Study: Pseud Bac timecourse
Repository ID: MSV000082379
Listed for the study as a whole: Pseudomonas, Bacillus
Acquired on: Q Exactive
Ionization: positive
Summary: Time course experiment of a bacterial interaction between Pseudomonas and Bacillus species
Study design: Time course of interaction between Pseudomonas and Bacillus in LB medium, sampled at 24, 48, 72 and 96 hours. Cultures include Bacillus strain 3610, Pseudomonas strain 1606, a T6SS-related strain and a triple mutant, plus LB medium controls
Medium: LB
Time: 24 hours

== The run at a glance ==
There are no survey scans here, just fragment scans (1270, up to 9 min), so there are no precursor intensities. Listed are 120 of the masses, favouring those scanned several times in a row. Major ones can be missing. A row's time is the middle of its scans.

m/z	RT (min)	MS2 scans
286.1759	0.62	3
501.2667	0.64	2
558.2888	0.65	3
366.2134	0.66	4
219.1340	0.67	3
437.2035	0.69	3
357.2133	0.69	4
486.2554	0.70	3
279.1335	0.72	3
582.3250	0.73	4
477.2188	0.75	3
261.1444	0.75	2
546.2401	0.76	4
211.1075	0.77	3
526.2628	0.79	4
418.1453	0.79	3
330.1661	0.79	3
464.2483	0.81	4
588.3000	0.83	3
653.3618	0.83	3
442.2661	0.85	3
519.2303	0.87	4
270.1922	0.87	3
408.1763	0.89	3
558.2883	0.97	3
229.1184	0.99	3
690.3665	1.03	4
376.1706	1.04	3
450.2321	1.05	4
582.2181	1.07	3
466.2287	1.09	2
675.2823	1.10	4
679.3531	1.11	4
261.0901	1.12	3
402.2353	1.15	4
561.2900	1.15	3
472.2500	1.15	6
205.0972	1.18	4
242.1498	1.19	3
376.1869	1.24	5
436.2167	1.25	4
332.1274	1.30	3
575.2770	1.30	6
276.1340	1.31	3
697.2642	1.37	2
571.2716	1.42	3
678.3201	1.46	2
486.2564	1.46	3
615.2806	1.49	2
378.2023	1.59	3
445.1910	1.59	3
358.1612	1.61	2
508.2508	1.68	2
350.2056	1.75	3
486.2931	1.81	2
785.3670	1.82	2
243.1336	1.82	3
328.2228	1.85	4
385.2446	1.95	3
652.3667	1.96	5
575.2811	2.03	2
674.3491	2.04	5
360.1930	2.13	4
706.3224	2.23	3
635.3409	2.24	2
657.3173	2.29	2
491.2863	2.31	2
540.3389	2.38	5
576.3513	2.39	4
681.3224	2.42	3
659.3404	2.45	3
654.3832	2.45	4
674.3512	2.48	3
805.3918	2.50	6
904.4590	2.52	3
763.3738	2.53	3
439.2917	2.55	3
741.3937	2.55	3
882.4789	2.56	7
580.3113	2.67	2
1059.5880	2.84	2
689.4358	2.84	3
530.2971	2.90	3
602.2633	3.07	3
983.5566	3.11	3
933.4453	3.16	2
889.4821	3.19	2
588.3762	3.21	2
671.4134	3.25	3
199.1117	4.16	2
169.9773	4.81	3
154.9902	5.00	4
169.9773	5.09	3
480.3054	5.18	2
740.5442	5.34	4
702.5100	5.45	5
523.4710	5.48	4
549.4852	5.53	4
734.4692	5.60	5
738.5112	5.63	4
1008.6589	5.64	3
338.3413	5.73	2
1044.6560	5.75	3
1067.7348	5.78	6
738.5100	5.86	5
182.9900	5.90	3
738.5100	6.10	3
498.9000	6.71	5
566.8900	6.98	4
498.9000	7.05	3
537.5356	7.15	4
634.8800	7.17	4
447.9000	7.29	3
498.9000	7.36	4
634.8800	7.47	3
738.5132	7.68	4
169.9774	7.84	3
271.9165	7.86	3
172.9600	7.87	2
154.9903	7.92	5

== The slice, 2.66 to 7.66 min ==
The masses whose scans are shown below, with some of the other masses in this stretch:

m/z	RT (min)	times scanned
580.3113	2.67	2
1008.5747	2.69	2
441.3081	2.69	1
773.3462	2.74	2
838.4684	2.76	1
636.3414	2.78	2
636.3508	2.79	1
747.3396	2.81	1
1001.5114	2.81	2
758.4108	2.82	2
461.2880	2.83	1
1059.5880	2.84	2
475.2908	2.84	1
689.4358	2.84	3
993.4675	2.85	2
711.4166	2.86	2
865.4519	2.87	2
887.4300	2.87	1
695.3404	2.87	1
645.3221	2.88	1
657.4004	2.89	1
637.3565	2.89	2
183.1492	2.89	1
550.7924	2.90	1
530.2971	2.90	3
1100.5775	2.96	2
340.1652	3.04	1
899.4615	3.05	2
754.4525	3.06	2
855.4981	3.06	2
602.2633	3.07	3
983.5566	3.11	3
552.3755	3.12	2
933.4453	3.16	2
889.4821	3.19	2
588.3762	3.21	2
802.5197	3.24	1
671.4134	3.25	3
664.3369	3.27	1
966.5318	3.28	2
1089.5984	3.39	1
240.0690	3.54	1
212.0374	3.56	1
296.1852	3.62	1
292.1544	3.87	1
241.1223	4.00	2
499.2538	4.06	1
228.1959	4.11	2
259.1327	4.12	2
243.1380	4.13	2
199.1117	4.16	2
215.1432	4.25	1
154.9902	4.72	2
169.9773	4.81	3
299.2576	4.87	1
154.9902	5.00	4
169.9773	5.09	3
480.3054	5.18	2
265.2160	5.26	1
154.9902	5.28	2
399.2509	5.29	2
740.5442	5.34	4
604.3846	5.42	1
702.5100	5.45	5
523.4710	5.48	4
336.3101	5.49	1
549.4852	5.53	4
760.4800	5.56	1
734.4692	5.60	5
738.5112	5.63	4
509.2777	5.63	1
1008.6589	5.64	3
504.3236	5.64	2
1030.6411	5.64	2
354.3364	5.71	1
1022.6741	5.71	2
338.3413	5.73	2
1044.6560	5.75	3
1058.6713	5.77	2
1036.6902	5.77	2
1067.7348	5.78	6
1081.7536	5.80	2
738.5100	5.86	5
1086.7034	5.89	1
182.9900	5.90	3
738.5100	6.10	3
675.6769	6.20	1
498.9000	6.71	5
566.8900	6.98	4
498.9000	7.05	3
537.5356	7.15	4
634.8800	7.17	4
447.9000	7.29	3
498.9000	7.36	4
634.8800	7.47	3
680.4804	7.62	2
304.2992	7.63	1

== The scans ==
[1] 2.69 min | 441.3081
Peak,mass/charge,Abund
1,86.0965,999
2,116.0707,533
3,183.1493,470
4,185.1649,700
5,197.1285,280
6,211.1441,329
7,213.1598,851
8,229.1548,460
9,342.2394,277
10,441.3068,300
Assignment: Likely formula C22H40N4O5 ([M+H]+, ion C22H41N4O5+). (p = 0.95).
Peaks: m/z 441.3068 C22H41N4O5+ (precursor); m/z 342.2394 C17H32N3O4+ (C5H9NO lost); m/z 229.1548 C11H21N2O3+; m/z 213.1598 C11H21N2O2+; m/z 211.1441 C11H19N2O2+; m/z 197.1285 C10H17N2O2+; m/z 185.1649 C10H21N2O+; m/z 183.1493 C10H19N2O+; m/z 116.0707 C5H10NO2+; m/z 86.0965 C5H12N+

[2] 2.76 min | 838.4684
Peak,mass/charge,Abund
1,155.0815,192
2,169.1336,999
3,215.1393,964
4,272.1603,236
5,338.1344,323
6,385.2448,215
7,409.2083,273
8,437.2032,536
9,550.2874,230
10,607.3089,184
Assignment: Likely formula C38H60N8O12 ([M+NH4]+, ion C38H64N9O12+). (p = 0.90). Class: Polypeptides.
Candidates for C38H60N8O12 [M+NH4]+, with the chance of each: CC(C)CC(NC(=O)C(NC(=O)C1CCCN1C(=O)C(CCC(=O)O)NC(=O)C1CCC(=O)N1)C(C)C)C(=O)NCC(=O)N1CCCC1C(=O)NC(C(=O)O)C(C)C (in silico) (0.08); CCC(C)C(NC(=O)C(NC(=O)C1CCCN1C(=O)C(CCC(=O)O)NC(=O)C1CCC(=O)N1)C(C)C)C(=O)NCC(=O)N1CCCC1C(=O)NC(C(=O)O)C(C)C (in silico) (0.05); not listed (0.87)
Peaks: m/z 338.1344 C15H20N3O6+; m/z 272.1603 C12H22N3O4+; m/z 215.1393 C10H19N2O3+; m/z 169.1336 C9H17N2O+; m/z 155.0815 C7H11N2O2+

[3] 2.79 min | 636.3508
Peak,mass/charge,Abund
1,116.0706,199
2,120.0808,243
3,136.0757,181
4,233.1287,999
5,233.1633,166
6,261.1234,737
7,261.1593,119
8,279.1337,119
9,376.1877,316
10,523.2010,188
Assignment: By mass alone: 136.0757 C8H10NO+, 120.0808 C8H10N+, 116.0706 C5H10NO2+. Often a marker: 136.0757 (tyrosine immonium), 120.0808 (phenylalanine immonium); isomers are possible.

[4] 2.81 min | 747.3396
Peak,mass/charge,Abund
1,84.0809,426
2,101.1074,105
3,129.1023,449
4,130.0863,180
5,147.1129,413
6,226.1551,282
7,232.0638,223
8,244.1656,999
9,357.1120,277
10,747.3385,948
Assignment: By mass alone: 147.1129 C6H15N2O2+, 130.0863 C6H12NO2+, 129.1023 C6H13N2O+, 101.1074 C5H13N2+, 84.0809 C5H10N+. Often a marker: 84.0809 (lysine or pipecolate immonium); isomers are possible.

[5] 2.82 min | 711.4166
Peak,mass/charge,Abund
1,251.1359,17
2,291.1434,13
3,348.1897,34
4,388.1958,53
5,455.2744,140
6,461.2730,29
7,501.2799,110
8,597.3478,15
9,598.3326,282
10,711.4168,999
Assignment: Likely formula C34H56N8O7 ([M+Na]+, ion C34H56N8NaO7+). (p = 0.99).
Candidates for C34H56N8O7 [M+Na]+, with the chance of each: CC(C)CC(NC(=O)C1CCCN1C(=O)C(CC(C)C)NC(=O)C1CCCN1C(=O)C(CC(C)C)NC(=O)C(N)Cc1cnc[nH]1)C(=O)O (0.27); not listed (0.73)
Peaks: m/z 711.4168 C34H56N8NaO7+ (precursor); m/z 597.3478 C28H46N8NaO5+; m/z 388.1958 C17H27N5NaO4+

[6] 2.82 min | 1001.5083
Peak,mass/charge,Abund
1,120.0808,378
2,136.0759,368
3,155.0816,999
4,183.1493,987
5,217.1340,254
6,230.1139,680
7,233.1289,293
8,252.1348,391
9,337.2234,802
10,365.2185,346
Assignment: [M+H]+ of C50H68N10O12; a weak lead is CCC(C)C(NC(=O)C1CCCN1C(=O)CNC(=O)C1CCCN1C(=O)C(Cc1ccccc1)NC(=O)C1CCCN1C(=O)C(N)Cc1ccc(O)cc1)C(=O)N1CCCC1C(=O)NC(CC(N)=O)C(=O)O or something close to it. (p = 0.52).
Candidates for C50H68N10O12 [M+H]+, with the chance of each: CCC(C)C(NC(=O)C1CCCN1C(=O)CNC(=O)C1CCCN1C(=O)C(Cc1ccccc1)NC(=O)C1CCCN1C(=O)C(N)Cc1ccc(O)cc1)C(=O)N1CCCC1C(=O)NC(CC(N)=O)C(=O)O (0.39); not listed (0.61)
Peaks: m/z 252.1348 C12H18N3O3+; m/z 233.1289 C13H17N2O2+; m/z 217.1340 C13H17N2O+; m/z 183.1493 C10H19N2O+; m/z 155.0816 C7H11N2O2+; m/z 136.0759 C8H10NO+; m/z 120.0808 C8H10N+

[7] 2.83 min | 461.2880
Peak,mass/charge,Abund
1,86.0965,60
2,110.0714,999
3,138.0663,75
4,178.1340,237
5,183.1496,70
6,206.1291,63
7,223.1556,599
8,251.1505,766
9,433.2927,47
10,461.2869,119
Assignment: By mass alone: 138.0663 C6H8N3O+, 110.0714 C5H8N3+, 86.0965 C5H12N+. Often a marker: 110.0714 (histidine immonium); isomers are possible.

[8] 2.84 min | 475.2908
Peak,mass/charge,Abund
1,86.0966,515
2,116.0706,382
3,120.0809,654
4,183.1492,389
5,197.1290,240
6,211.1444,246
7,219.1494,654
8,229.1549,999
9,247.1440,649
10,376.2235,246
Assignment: Likely formula C25H38N4O5 ([M+H]+, ion C25H39N4O5+). (p = 0.98). Class: Polypeptides.
Peaks: m/z 376.2235 C20H30N3O4+ (C5H9NO lost); m/z 247.1440 C14H19N2O2+; m/z 229.1549 C11H21N2O3+; m/z 219.1494 C13H19N2O+; m/z 211.1444 C11H19N2O2+; m/z 197.1290 C10H17N2O2+; m/z 183.1492 C10H19N2O+; m/z 120.0809 C8H10N+; m/z 116.0706 C5H10NO2+; m/z 86.0966 C5H12N+

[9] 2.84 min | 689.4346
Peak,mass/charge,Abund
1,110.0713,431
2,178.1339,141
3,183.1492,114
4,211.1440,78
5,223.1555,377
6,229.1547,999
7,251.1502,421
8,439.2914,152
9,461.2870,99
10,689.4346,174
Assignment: Elutes with scan 5, and the two masses fit one molecule, C34H56N8O7, as [M+Na]+ there and [M+H]+ here. [M+H]+ of C34H56N8O7; a weak lead is CC(C)CC(NC(=O)C1CCCN1C(=O)C(CC(C)C)NC(=O)C1CCCN1C(=O)C(CC(C)C)NC(=O)C(N)Cc1cnc[nH]1)C(=O)O or something close to it. (p = 0.51).
Candidates for C34H56N8O7 [M+H]+, with the chance of each: CC(C)CC(NC(=O)C1CCCN1C(=O)C(CC(C)C)NC(=O)C1CCCN1C(=O)C(CC(C)C)NC(=O)C(N)Cc1cnc[nH]1)C(=O)O (0.31); CC(C)CC(N)C(=O)NC(Cc1cnc[nH]1)C(=O)NC(CC(C)C)C(=O)N1CCCC1C(=O)NC(CC(C)C)C(=O)N1CCCC1C(=O)O (0.04); not listed (0.65)
Peaks: m/z 689.4346 C34H57N8O7+ (precursor); m/z 461.2870 C23H37N6O4+; m/z 251.1502 C12H19N4O2+; m/z 229.1547 C11H21N2O3+; m/z 223.1555 C11H19N4O+; m/z 211.1440 C11H19N2O2+; m/z 183.1492 C10H19N2O+; m/z 178.1339 C10H16N3+; m/z 110.0713 C5H8N3+

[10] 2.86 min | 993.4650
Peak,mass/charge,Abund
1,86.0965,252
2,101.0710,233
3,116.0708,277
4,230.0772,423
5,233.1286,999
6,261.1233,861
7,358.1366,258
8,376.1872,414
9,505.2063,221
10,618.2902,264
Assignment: Likely formula C47H64N10O14 ([M+H]+, ion C47H65N10O14+). (p = 0.72).
Peaks: m/z 261.1233 C14H17N2O3+; m/z 233.1286 C13H17N2O2+; m/z 230.0772 C8H12N3O5+; m/z 116.0708 C5H10NO2+; m/z 101.0710 C4H9N2O+; m/z 86.0965 C5H12N+

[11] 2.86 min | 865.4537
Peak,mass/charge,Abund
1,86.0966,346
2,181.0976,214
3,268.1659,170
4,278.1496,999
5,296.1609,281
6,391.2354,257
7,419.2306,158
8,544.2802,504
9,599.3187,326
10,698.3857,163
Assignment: By mass alone: 86.0966 C5H12N+. Often a marker: 86.0966 (leucine or isoleucine immonium); isomers are possible.

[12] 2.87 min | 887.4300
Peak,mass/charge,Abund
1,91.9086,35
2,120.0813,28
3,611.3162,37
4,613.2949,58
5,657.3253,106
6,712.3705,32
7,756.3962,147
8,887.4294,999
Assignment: Tentative composition C42H63N8O11S+. This ion alone may not settle the call. (p = 0.61).
Peaks: m/z 887.4294 C42H63N8O11S+ (precursor); m/z 756.3962 C34H58N7O10S+; m/z 120.0813 C8H10N+

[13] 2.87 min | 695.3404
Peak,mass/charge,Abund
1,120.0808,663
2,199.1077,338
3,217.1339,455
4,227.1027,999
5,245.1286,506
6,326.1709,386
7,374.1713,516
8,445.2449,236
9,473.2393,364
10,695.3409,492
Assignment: Likely formula C35H46N6O9 ([M+H]+, ion C35H47N6O9+). (p = 0.88). Class: Polypeptides. This scan alone may not settle the call.
Candidates for C35H46N6O9 [M+H]+, with the chance of each: CC(C)C(NC(=O)C(CCC(=O)O)NC(=O)C1CCCN1C(=O)C(N)Cc1ccccc1)C(=O)NC(Cc1ccccc1)C(=O)NCC(=O)O (in silico) (0.17); not listed (0.83)
Peaks: m/z 695.3409 C35H47N6O9+ (precursor); m/z 473.2393 C24H33N4O6+; m/z 374.1713 C19H24N3O5+; m/z 326.1709 C15H24N3O5+; m/z 245.1286 C14H17N2O2+; m/z 227.1027 C10H15N2O4+; m/z 217.1339 C13H17N2O+; m/z 199.1077 C9H15N2O3+; m/z 120.0808 C8H10N+

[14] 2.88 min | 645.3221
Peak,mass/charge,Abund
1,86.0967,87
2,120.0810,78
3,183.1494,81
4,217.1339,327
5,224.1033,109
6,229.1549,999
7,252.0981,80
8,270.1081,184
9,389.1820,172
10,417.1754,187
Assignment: By mass alone: 120.0810 C8H10N+, 86.0967 C5H12N+.

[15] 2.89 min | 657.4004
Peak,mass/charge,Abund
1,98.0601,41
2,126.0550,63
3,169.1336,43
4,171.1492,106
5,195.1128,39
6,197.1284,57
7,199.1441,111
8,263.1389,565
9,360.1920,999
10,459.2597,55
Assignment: Likely CC(C)C(N)C(=O)NC(C(=O)NC(C(=O)N1CCCC1C(=O)N1CCCC1C(=O)NC(Cc1ccccc1)C(=O)O)C(C)C)C(C)C or a close isomer (C34H52N6O7, [M+H]+). (p = 0.72). Class: Polypeptides.
Peaks: m/z 459.2597 C24H35N4O5+; m/z 360.1920 C19H26N3O4+; m/z 263.1389 C14H19N2O3+; m/z 199.1441 C10H19N2O2+; m/z 197.1284 C10H17N2O2+; m/z 171.1492 C9H19N2O+; m/z 169.1336 C9H17N2O+; m/z 126.0550 C6H8NO2+; m/z 98.0601 C5H8NO+

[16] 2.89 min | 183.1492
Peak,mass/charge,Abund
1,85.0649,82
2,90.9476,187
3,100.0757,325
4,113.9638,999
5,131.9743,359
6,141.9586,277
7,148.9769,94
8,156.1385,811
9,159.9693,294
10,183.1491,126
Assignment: The ion is C10H19N2O+. This scan alone may not settle the call. Much of the strong signal is not assigned to this ion.

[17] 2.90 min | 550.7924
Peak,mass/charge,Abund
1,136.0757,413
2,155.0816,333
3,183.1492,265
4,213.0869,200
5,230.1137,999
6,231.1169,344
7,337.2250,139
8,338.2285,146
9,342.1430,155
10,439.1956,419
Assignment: By mass alone: 155.0816 C7H11N2O2+, 136.0757 C8H10NO+. Often a marker: 136.0757 (tyrosine immonium); isomers are possible.

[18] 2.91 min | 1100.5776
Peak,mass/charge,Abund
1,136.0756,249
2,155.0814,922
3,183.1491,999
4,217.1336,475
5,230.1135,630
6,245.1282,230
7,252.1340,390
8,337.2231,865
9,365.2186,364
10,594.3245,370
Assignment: [M+H]+ of C55H77N11O13; a weak lead is CCC(C)C(NC(=O)C1CCCN1C(=O)CNC(=O)C1CCCN1C(=O)C(Cc1ccccc1)NC(=O)C1CCCN1C(=O)C(Cc1ccc(O)cc1)NC(=O)C(N)C(C)C)C(=O)N1CCCC1C(=O)NC(CC(N)=O)C(=O)O or something close to it. (p = 0.51). Class: Carboxylic acids and derivatives.
Candidates for C55H77N11O13 [M+H]+, with the chance of each: CCC(C)C(NC(=O)C1CCCN1C(=O)CNC(=O)C1CCCN1C(=O)C(Cc1ccccc1)NC(=O)C1CCCN1C(=O)C(Cc1ccc(O)cc1)NC(=O)C(N)C(C)C)C(=O)N1CCCC1C(=O)NC(CC(N)=O)C(=O)O (0.20); not listed (0.80)
Peaks: m/z 252.1340 C12H18N3O3+; m/z 245.1282 C14H17N2O2+; m/z 230.1135 C9H16N3O4+; m/z 217.1336 C13H17N2O+; m/z 183.1491 C10H19N2O+; m/z 155.0814 C7H11N2O2+; m/z 136.0756 C8H10NO+

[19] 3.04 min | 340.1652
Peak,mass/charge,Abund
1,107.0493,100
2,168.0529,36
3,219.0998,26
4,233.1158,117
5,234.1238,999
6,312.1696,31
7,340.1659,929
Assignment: Likely formula C19H21N3O3 ([M+H]+, ion C19H22N3O3+). (p = 0.81).
Peaks: m/z 340.1659 C19H22N3O3+ (precursor); m/z 234.1238 C12H16N3O2+; m/z 233.1158 C12H15N3O2+•; m/z 107.0493 C7H7O+

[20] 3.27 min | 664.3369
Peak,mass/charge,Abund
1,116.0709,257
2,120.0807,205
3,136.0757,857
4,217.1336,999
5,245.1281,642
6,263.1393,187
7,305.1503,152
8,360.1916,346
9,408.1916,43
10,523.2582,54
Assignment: Likely formula C35H45N5O8 ([M+H]+, ion C35H46N5O8+). (p = 0.99). Class: Carboxylic acids and derivatives.
Candidates for C35H45N5O8 [M+H]+, with the chance of each: CC(=O)NC(C(=O)NC(Cc1ccc(O)cc1)C(=O)N1CCCC1C(=O)NC(Cc1ccccc1)C(=O)N1CCCC1C(=O)O)C(C)C (in silico) (0.13); not listed (0.87)
Peaks: m/z 523.2582 C33H35N2O4+; m/z 408.1916 C23H26N3O4+; m/z 360.1916 C19H26N3O4+; m/z 305.1503 C16H21N2O4+; m/z 263.1393 C14H19N2O3+; m/z 245.1281 C14H17N2O2+; m/z 217.1336 C13H17N2O+; m/z 136.0757 C8H10NO+; m/z 120.0807 C8H10N+; m/z 116.0709 C5H10NO2+

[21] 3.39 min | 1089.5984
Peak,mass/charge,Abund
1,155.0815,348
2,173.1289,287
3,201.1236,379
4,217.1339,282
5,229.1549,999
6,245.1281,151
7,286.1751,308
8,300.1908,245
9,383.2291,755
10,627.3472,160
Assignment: Likely formula C55H80N10O13 ([M+H]+, ion C55H81N10O13+). (p = 0.91).
Candidates for C55H80N10O13 [M+H]+, with the chance of each: CCC(C)C(NC(=O)C1CCCN1C(=O)CNC(=O)C1CCCN1C(=O)C(Cc1ccccc1)NC(=O)C1CCCN1C(=O)C(Cc1ccc(O)cc1)NC(=O)C(NC(=O)C(CC(C)C)NC(=O)C(N)CO)C(C)C)C(=O)O (0.49); not listed (0.51)
Peaks: m/z 245.1281 C14H17N2O2+; m/z 229.1549 C11H21N2O3+; m/z 217.1339 C13H17N2O+; m/z 201.1236 C9H17N2O3+; m/z 173.1289 C8H17N2O2+; m/z 155.0815 C7H11N2O2+

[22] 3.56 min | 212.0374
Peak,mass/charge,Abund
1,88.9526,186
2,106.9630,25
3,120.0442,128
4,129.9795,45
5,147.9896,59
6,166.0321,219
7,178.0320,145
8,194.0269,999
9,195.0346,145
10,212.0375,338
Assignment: Likely formula C9H9NO3S ([M+H]+, ion C9H10NO3S+). (p = 0.92).
Peaks: m/z 212.0375 C9H10NO3S+ (precursor); m/z 195.0346 C9H9NO2S+•; m/z 194.0269 C9H8NO2S+ (H2O lost); m/z 166.0321 C8H8NOS+ (CH2O2 lost); m/z 120.0442 C7H6NO+ (C2H4O2S lost)

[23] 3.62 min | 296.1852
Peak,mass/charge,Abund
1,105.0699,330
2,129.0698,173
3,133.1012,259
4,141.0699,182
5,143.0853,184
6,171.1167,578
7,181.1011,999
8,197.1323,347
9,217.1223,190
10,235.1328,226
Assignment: The ion is C16H26NO4+. (p = 0.94).
Peaks: m/z 235.1328 C14H19O3+ (C2H7NO lost); m/z 217.1223 C14H17O2+; m/z 197.1323 C15H17+; m/z 181.1011 C14H13+; m/z 171.1167 C13H15+; m/z 143.0853 C11H11+; m/z 141.0699 C11H9+; m/z 133.1012 C10H13+; m/z 129.0698 C10H9+; m/z 105.0699 C8H9+

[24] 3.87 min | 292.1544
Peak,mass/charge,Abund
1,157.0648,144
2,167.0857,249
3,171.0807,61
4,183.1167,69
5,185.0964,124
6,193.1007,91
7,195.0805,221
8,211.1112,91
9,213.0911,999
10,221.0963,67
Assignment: The ion is C16H22NO4+. (p = 1.00).
Peaks: m/z 221.0963 C16H13O+; m/z 213.0911 C14H13O2+; m/z 211.1112 C15H15O+; m/z 195.0805 C14H11O+; m/z 193.1007 C15H13+; m/z 185.0964 C13H13O+; m/z 183.1167 C14H15+; m/z 171.0807 C12H11O+; m/z 167.0857 C13H11+; m/z 157.0648 C11H9O+

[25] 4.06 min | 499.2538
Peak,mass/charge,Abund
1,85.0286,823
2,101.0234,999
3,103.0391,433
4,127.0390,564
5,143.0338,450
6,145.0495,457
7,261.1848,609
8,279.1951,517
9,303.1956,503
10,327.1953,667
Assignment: Likely formula C25H38O10 ([M+H]+, ion C25H39O10+). (p = 0.91).
Peaks: m/z 303.1956 C19H27O3+; m/z 279.1951 C17H27O3+; m/z 261.1848 C17H25O2+; m/z 145.0495 C6H9O4+; m/z 143.0338 C6H7O4+; m/z 127.0390 C6H7O3+; m/z 103.0391 C4H7O3+; m/z 101.0234 C4H5O3+; m/z 85.0286 C4H5O2+

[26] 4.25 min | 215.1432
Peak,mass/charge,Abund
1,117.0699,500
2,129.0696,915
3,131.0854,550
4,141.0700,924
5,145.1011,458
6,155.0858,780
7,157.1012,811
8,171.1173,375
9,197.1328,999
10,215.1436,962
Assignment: The ion is C15H19O+. (p = 1.00).
Peaks: m/z 215.1436 C15H19O+ (precursor); m/z 197.1328 C15H17+ (H2O lost); m/z 171.1173 C13H15+ (C2H4O lost); m/z 157.1012 C12H13+ (C3H6O lost); m/z 155.0858 C12H11+ (C3H8O lost); m/z 145.1011 C11H13+ (C4H6O lost); m/z 141.0700 C11H9+ (C4H10O lost); m/z 131.0854 C10H11+ (C5H8O lost); m/z 129.0696 C10H9+ (C5H10O lost); m/z 117.0699 C9H9+ (C6H10O lost)

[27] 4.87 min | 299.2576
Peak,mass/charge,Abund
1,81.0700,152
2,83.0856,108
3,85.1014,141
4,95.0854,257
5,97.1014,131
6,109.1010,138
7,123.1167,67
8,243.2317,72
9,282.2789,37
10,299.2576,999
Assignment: The ion is C18H35O3+. (p = 1.00).
Peaks: m/z 299.2576 C18H35O3+ (precursor); m/z 243.2317 C15H31O2+ (C3H4O lost); m/z 123.1167 C9H15+; m/z 109.1010 C8H13+; m/z 97.1014 C7H13+; m/z 95.0854 C7H11+; m/z 85.1014 C6H13+; m/z 83.0856 C6H11+; m/z 81.0700 C6H9+

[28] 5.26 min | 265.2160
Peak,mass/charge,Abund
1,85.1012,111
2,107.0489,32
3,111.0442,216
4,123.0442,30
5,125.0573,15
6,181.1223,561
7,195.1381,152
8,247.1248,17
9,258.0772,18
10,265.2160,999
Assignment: The ion is C17H29O2+. (p = 1.00). Class: Phenols.
Peaks: m/z 265.2160 C17H29O2+ (precursor); m/z 195.1381 C12H19O2+ (C5H10 lost); m/z 181.1223 C11H17O2+ (C6H12 lost); m/z 123.0442 C7H7O2+; m/z 111.0442 C6H7O2+; m/z 107.0489 C7H7O+; m/z 85.1012 C6H13+

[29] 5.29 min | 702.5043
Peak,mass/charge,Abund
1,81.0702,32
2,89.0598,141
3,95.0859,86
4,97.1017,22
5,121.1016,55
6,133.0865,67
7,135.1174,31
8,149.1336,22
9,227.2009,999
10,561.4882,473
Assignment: PE 33:2, C38H72NO8P, [M+H]+; phosphatidylethanolamine by its class-specific fragments. Sum composition; the individual chains are not resolved.
Peaks: m/z 561.4882 C36H65O4+; m/z 227.2009 C14H27O2+; m/z 121.1016 C9H13+; m/z 95.0859 C7H11+

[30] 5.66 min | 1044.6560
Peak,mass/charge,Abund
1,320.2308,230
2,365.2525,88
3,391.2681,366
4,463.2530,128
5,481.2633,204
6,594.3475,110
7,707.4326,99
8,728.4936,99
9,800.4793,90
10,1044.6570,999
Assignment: Putatively Surfactin B (C52H91N7O13, [M+Na]+): CC(C)CCCCCCCCC1CC(=O)NC(CCC(=O)O)C(=O)NC(CC(C)C)C(=O)NC(CC(C)C)C(=O)NC(C(C)C)C(=O)NC(CC(=O)O)C(=O)NC(CC(C)C)C(=O)NC(CC(C)C)C(=O)O1 Branching and double-bond position are not determined by this spectrum. (Organic acids and derivatives / Peptidomimetics).
Peaks: m/z 1044.6570 C52H91N7NaO13+ (precursor); m/z 320.2308 C16H31N3NaO2+

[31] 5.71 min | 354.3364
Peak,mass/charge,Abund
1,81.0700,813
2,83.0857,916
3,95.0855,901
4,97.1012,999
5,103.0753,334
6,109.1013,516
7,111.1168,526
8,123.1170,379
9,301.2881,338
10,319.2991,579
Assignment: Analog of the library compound (NCCCCCCCCCCCCCCCC(=O)C1CCCCC1); mass difference +15.9949, +O. Formula C22H43NO2, [M+H]+. The link is tentative.
Peaks: m/z 319.2991 C22H39O+ (H2O + NH3 lost); m/z 123.1170 C9H15+; m/z 111.1168 C8H15+; m/z 109.1013 C8H13+; m/z 97.1012 C7H13+; m/z 95.0855 C7H11+; m/z 83.0857 C6H11+; m/z 81.0700 C6H9+

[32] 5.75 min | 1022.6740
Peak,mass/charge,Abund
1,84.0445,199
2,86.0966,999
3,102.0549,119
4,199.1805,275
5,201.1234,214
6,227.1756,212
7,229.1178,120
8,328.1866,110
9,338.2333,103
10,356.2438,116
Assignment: Elutes with scan 30, and together they fit one molecule, C52H91N7O13, as [M+Na]+ there and [M+H]+ here. So this ion is probably C52H92N7O13+.
Candidates for C52H91N7O13 [M+H]+, with the chance of each: CC(C)CCCCCCCCCC1CC(=O)NC(CCC(=O)O)C(=O)NC(CC(C)C)C(=O)NC(CC(C)C)C(=O)NC(C(C)C)C(=O)NC(CC(=O)O)C(=O)NC(CC(C)C)C(=O)NC(C(C)C)C(=O)O1 (0.44); CCC(C)CCCCCCCCC1CC(=O)NC(CCC(=O)O)C(=O)NC(CC(C)C)C(=O)NC(CC(C)C)C(=O)NC(C(C)C)C(=O)NC(CC(=O)O)C(=O)NC(CC(C)C)C(=O)NC(C(C)C)C(=O)O1 (0.12); CCCCCCCCCCCCCC1OC(=O)C(CC(C)C)NC(=O)C(CC(C)C)NC(=O)C(CC(=O)O)NC(=O)C(C(C)C)NC(=O)C(CC(C)C)NC(=O)C(C(C)C)NC(=O)C(CCC(=O)O)NC1=O (0.04); not listed (0.40)
Peaks: m/z 328.1866 C15H26N3O5+; m/z 229.1178 C10H17N2O4+; m/z 227.1756 C12H23N2O2+; m/z 201.1234 C9H17N2O3+; m/z 199.1805 C11H23N2O+; m/z 102.0549 C4H8NO2+; m/z 86.0966 C5H12N+; m/z 84.0445 C4H6NO+

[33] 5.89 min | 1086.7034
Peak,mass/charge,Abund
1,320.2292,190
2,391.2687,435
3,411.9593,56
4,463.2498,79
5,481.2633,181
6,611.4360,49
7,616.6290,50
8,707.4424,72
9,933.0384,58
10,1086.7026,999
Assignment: Likely formula C55H97N7O13 ([M+Na]+, ion C55H97N7NaO13+). (p = 0.93). Class: Peptidomimetics.
Peaks: m/z 1086.7026 C55H97N7NaO13+ (precursor); m/z 320.2292 C13H30N5O4+

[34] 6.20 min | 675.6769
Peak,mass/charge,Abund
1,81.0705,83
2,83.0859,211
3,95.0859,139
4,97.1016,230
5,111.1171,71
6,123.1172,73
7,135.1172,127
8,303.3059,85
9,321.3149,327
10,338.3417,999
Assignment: The ion is C44H87N2O2+. (p = 0.99).
Peaks: m/z 338.3417 C22H44NO+; m/z 321.3149 C22H41O+; m/z 135.1172 C10H15+; m/z 123.1172 C9H15+; m/z 111.1171 C8H15+; m/z 97.1016 C7H13+; m/z 95.0859 C7H11+; m/z 83.0859 C6H11+; m/z 81.0705 C6H9+

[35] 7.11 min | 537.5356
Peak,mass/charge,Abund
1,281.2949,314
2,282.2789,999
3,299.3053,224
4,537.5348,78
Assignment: The ion is C34H69N2O2+. (p = 1.00). Class: Fatty Acyls.
Peaks: m/z 537.5348 C34H69N2O2+ (precursor); m/z 299.3053 C18H39N2O+; m/z 282.2789 C18H36NO+; m/z 281.2949 C18H37N2+

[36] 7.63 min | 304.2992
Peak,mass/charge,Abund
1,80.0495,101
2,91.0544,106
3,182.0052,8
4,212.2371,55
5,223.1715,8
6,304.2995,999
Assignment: The ion is C21H38N+. (p = 1.00). Class: Benzene and substituted derivatives.
Peaks: m/z 304.2995 C21H38N+ (precursor); m/z 212.2371 C14H30N+ (C7H8 lost); m/z 91.0544 C7H7+; m/z 80.0495 C5H6N+

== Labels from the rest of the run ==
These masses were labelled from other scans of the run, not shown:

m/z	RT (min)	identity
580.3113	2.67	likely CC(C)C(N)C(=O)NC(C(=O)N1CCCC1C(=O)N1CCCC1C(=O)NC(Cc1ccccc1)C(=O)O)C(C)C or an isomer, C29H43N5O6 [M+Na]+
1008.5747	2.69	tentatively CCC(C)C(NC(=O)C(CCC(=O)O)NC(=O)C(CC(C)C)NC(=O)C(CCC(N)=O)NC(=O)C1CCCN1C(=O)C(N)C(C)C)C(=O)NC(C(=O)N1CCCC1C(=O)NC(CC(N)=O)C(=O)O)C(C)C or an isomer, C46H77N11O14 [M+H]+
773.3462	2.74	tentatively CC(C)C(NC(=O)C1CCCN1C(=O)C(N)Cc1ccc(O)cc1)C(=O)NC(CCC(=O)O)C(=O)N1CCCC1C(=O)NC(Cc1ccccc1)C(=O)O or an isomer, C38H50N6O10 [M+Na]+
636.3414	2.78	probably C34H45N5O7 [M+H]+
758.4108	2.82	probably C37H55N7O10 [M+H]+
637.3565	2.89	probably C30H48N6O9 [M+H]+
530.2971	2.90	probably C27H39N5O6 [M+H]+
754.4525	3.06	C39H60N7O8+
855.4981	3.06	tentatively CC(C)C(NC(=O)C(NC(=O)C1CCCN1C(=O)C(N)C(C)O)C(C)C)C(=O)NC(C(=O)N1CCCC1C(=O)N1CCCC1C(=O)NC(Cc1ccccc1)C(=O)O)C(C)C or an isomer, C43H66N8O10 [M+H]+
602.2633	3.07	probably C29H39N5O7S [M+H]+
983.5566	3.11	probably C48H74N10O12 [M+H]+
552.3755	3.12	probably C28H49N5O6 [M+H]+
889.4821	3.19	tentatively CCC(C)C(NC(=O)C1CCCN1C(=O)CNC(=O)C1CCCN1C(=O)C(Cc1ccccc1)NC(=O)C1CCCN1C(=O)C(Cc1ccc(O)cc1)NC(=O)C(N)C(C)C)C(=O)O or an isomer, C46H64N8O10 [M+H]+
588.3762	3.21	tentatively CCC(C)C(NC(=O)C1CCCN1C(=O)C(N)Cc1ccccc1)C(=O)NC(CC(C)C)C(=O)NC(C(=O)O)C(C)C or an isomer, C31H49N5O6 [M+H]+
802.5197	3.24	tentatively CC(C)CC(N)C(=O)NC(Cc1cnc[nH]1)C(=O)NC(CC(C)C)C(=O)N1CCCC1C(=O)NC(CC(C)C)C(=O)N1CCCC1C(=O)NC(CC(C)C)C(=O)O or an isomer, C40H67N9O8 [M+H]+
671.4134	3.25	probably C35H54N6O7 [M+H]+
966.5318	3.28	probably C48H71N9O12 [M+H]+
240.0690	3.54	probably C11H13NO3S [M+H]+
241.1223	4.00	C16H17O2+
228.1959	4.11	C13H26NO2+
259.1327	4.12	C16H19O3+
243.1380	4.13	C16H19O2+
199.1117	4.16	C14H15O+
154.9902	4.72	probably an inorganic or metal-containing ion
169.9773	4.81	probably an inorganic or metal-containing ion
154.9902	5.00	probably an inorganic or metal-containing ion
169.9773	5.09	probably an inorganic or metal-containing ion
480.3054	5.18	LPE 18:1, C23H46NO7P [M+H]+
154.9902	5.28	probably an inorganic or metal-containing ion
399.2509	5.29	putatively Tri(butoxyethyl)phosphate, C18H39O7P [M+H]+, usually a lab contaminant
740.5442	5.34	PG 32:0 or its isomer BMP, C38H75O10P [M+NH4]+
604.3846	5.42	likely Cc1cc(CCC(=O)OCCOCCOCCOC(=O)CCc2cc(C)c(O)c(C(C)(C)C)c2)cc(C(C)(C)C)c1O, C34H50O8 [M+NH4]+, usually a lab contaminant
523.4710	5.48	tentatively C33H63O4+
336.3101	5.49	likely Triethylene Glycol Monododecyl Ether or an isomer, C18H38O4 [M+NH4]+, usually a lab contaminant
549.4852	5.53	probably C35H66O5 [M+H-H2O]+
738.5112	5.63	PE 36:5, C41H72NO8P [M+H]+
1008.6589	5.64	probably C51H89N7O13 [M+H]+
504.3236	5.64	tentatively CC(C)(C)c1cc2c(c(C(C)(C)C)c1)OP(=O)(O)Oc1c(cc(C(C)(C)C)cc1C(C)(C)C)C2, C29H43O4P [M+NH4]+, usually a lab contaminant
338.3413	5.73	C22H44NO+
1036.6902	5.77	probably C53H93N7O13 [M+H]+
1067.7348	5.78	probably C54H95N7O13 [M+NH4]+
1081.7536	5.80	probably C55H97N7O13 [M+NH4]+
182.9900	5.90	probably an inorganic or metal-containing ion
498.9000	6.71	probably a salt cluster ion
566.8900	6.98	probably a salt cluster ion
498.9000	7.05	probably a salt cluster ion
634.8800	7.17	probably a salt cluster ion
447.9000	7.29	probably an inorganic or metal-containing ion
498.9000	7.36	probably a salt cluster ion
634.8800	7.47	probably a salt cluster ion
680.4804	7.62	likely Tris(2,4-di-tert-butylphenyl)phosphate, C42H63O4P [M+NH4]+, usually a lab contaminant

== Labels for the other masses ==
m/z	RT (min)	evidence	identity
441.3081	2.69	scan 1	probably C22H40N4O5 [M+H]+
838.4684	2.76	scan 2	probably C38H60N8O12 [M+NH4]+
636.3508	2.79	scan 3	unlabelled
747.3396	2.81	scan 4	unlabelled
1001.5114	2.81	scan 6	tentatively CCC(C)C(NC(=O)C1CCCN1C(=O)CNC(=O)C1CCCN1C(=O)C(Cc1ccccc1)NC(=O)C1CCCN1C(=O)C(N)Cc1ccc(O)cc1)C(=O)N1CCCC1C(=O)NC(CC(N)=O)C(=O)O or an isomer, C50H68N10O12 [M+H]+
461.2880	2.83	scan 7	unlabelled
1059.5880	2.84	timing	probably [2M+H]+ of the molecule that gives 530.2971 (C27H39N5O6)
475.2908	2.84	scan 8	probably C25H38N4O5 [M+H]+
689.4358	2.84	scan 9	tentatively CC(C)CC(NC(=O)C1CCCN1C(=O)C(CC(C)C)NC(=O)C1CCCN1C(=O)C(CC(C)C)NC(=O)C(N)Cc1cnc[nH]1)C(=O)O or an isomer, C34H56N8O7 [M+H]+
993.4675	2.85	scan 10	probably C47H64N10O14 [M+H]+
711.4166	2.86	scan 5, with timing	probably [M+Na]+ of the molecule that gives 689.4358 (C34H56N8O7)
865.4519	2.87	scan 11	unlabelled
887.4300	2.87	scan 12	tentatively C42H63N8O11S+
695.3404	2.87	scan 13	probably C35H46N6O9 [M+H]+
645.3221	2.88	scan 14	unlabelled
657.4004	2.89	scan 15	likely CC(C)C(N)C(=O)NC(C(=O)NC(C(=O)N1CCCC1C(=O)N1CCCC1C(=O)NC(Cc1ccccc1)C(=O)O)C(C)C)C(C)C or an isomer, C34H52N6O7 [M+H]+
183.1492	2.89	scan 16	probably C10H19N2O+ (the spectrum may be mixed)
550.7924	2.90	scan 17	unlabelled
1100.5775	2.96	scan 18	tentatively CCC(C)C(NC(=O)C1CCCN1C(=O)CNC(=O)C1CCCN1C(=O)C(Cc1ccccc1)NC(=O)C1CCCN1C(=O)C(Cc1ccc(O)cc1)NC(=O)C(N)C(C)C)C(=O)N1CCCC1C(=O)NC(CC(N)=O)C(=O)O or an isomer, C55H77N11O13 [M+H]+
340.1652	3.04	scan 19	probably C19H21N3O3 [M+H]+
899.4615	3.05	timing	probably [M+2Na-H]+ of the molecule that gives 855.4981 (C43H66N8O10)
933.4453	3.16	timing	probably [M+2Na-H]+ of the molecule that gives 889.4821 (C46H64N8O10)
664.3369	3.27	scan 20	probably C35H45N5O8 [M+H]+
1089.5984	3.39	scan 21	probably C55H80N10O13 [M+H]+
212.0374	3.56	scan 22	probably C9H9NO3S [M+H]+
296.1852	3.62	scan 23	C16H26NO4+
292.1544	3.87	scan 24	C16H22NO4+
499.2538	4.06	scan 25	probably C25H38O10 [M+H]+
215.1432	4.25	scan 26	C15H19O+
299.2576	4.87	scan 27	C18H35O3+
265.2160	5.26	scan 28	C17H29O2+
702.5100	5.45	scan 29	PE 33:2, C38H72NO8P [M+H]+
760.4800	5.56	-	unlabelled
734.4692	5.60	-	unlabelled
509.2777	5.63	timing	probably [M+Na]+ of the molecule that gives 504.3236 (C29H43O4P), usually a lab contaminant
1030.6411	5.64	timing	probably [M+Na]+ of the molecule that gives 1008.6589 (C51H89N7O13)
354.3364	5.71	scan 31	probably C22H43NO2 [M+H]+
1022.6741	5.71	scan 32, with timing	probably [M+H]+ of the molecule that gives 1044.6560 (putatively Surfactin B or an isomer)
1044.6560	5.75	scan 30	putatively Surfactin B or an isomer, C52H91N7O13 [M+Na]+
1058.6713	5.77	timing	probably [M+Na]+ of the molecule that gives 1036.6902 (C53H93N7O13)
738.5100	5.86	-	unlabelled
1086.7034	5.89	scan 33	probably C55H97N7O13 [M+Na]+
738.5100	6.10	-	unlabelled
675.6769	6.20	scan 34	C44H87N2O2+
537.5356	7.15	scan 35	C34H69N2O2+
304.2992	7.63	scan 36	C21H38N+

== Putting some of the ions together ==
- At 2.84 min, 2 masses probably come from one molecule, tentatively CC(C)CC(NC(=O)C1CCCN1C(=O)C(CC(C)C)NC(=O)C1CCCN1C(=O)C(CC(C)C)NC(=O)C(N)Cc1cnc[nH]1)C(=O)O or an isomer (C34H56N8O7): 689.4358 [M+H]+ and 711.4166 [M+Na]+.
- At 2.90 min, 2 masses probably come from one molecule, C27H39N5O6: 530.2971 [M+H]+ and 1059.5880 [2M+H]+.
- At 3.06 min, 2 masses probably come from one molecule, tentatively CC(C)C(NC(=O)C(NC(=O)C1CCCN1C(=O)C(N)C(C)O)C(C)C)C(=O)NC(C(=O)N1CCCC1C(=O)N1CCCC1C(=O)NC(Cc1ccccc1)C(=O)O)C(C)C or an isomer (C43H66N8O10): 855.4981 [M+H]+ and 899.4615 [M+2Na-H]+.
- At 3.19 min, 2 masses probably come from one molecule, tentatively CCC(C)C(NC(=O)C1CCCN1C(=O)CNC(=O)C1CCCN1C(=O)C(Cc1ccccc1)NC(=O)C1CCCN1C(=O)C(Cc1ccc(O)cc1)NC(=O)C(N)C(C)C)C(=O)O or an isomer (C46H64N8O10): 889.4821 [M+H]+ and 933.4453 [M+2Na-H]+.
- At 5.64 min, 2 masses probably come from one molecule, C51H89N7O13: 1008.6589 [M+H]+ and 1030.6411 [M+Na]+.
- At 5.64 min, 2 masses probably come from one molecule, tentatively CC(C)(C)c1cc2c(c(C(C)(C)C)c1)OP(=O)(O)Oc1c(cc(C(C)(C)C)cc1C(C)(C)C)C2 (C29H43O4P), usually a lab contaminant: 504.3236 [M+NH4]+ and 509.2777 [M+Na]+.
- At 5.75 min, 2 masses probably come from one molecule, putatively Surfactin B or an isomer (C52H91N7O13): 1044.6560 [M+Na]+ and 1022.6741 [M+H]+.
- At 5.77 min, 2 masses probably come from one molecule, C53H93N7O13: 1036.6902 [M+H]+ and 1058.6713 [M+Na]+.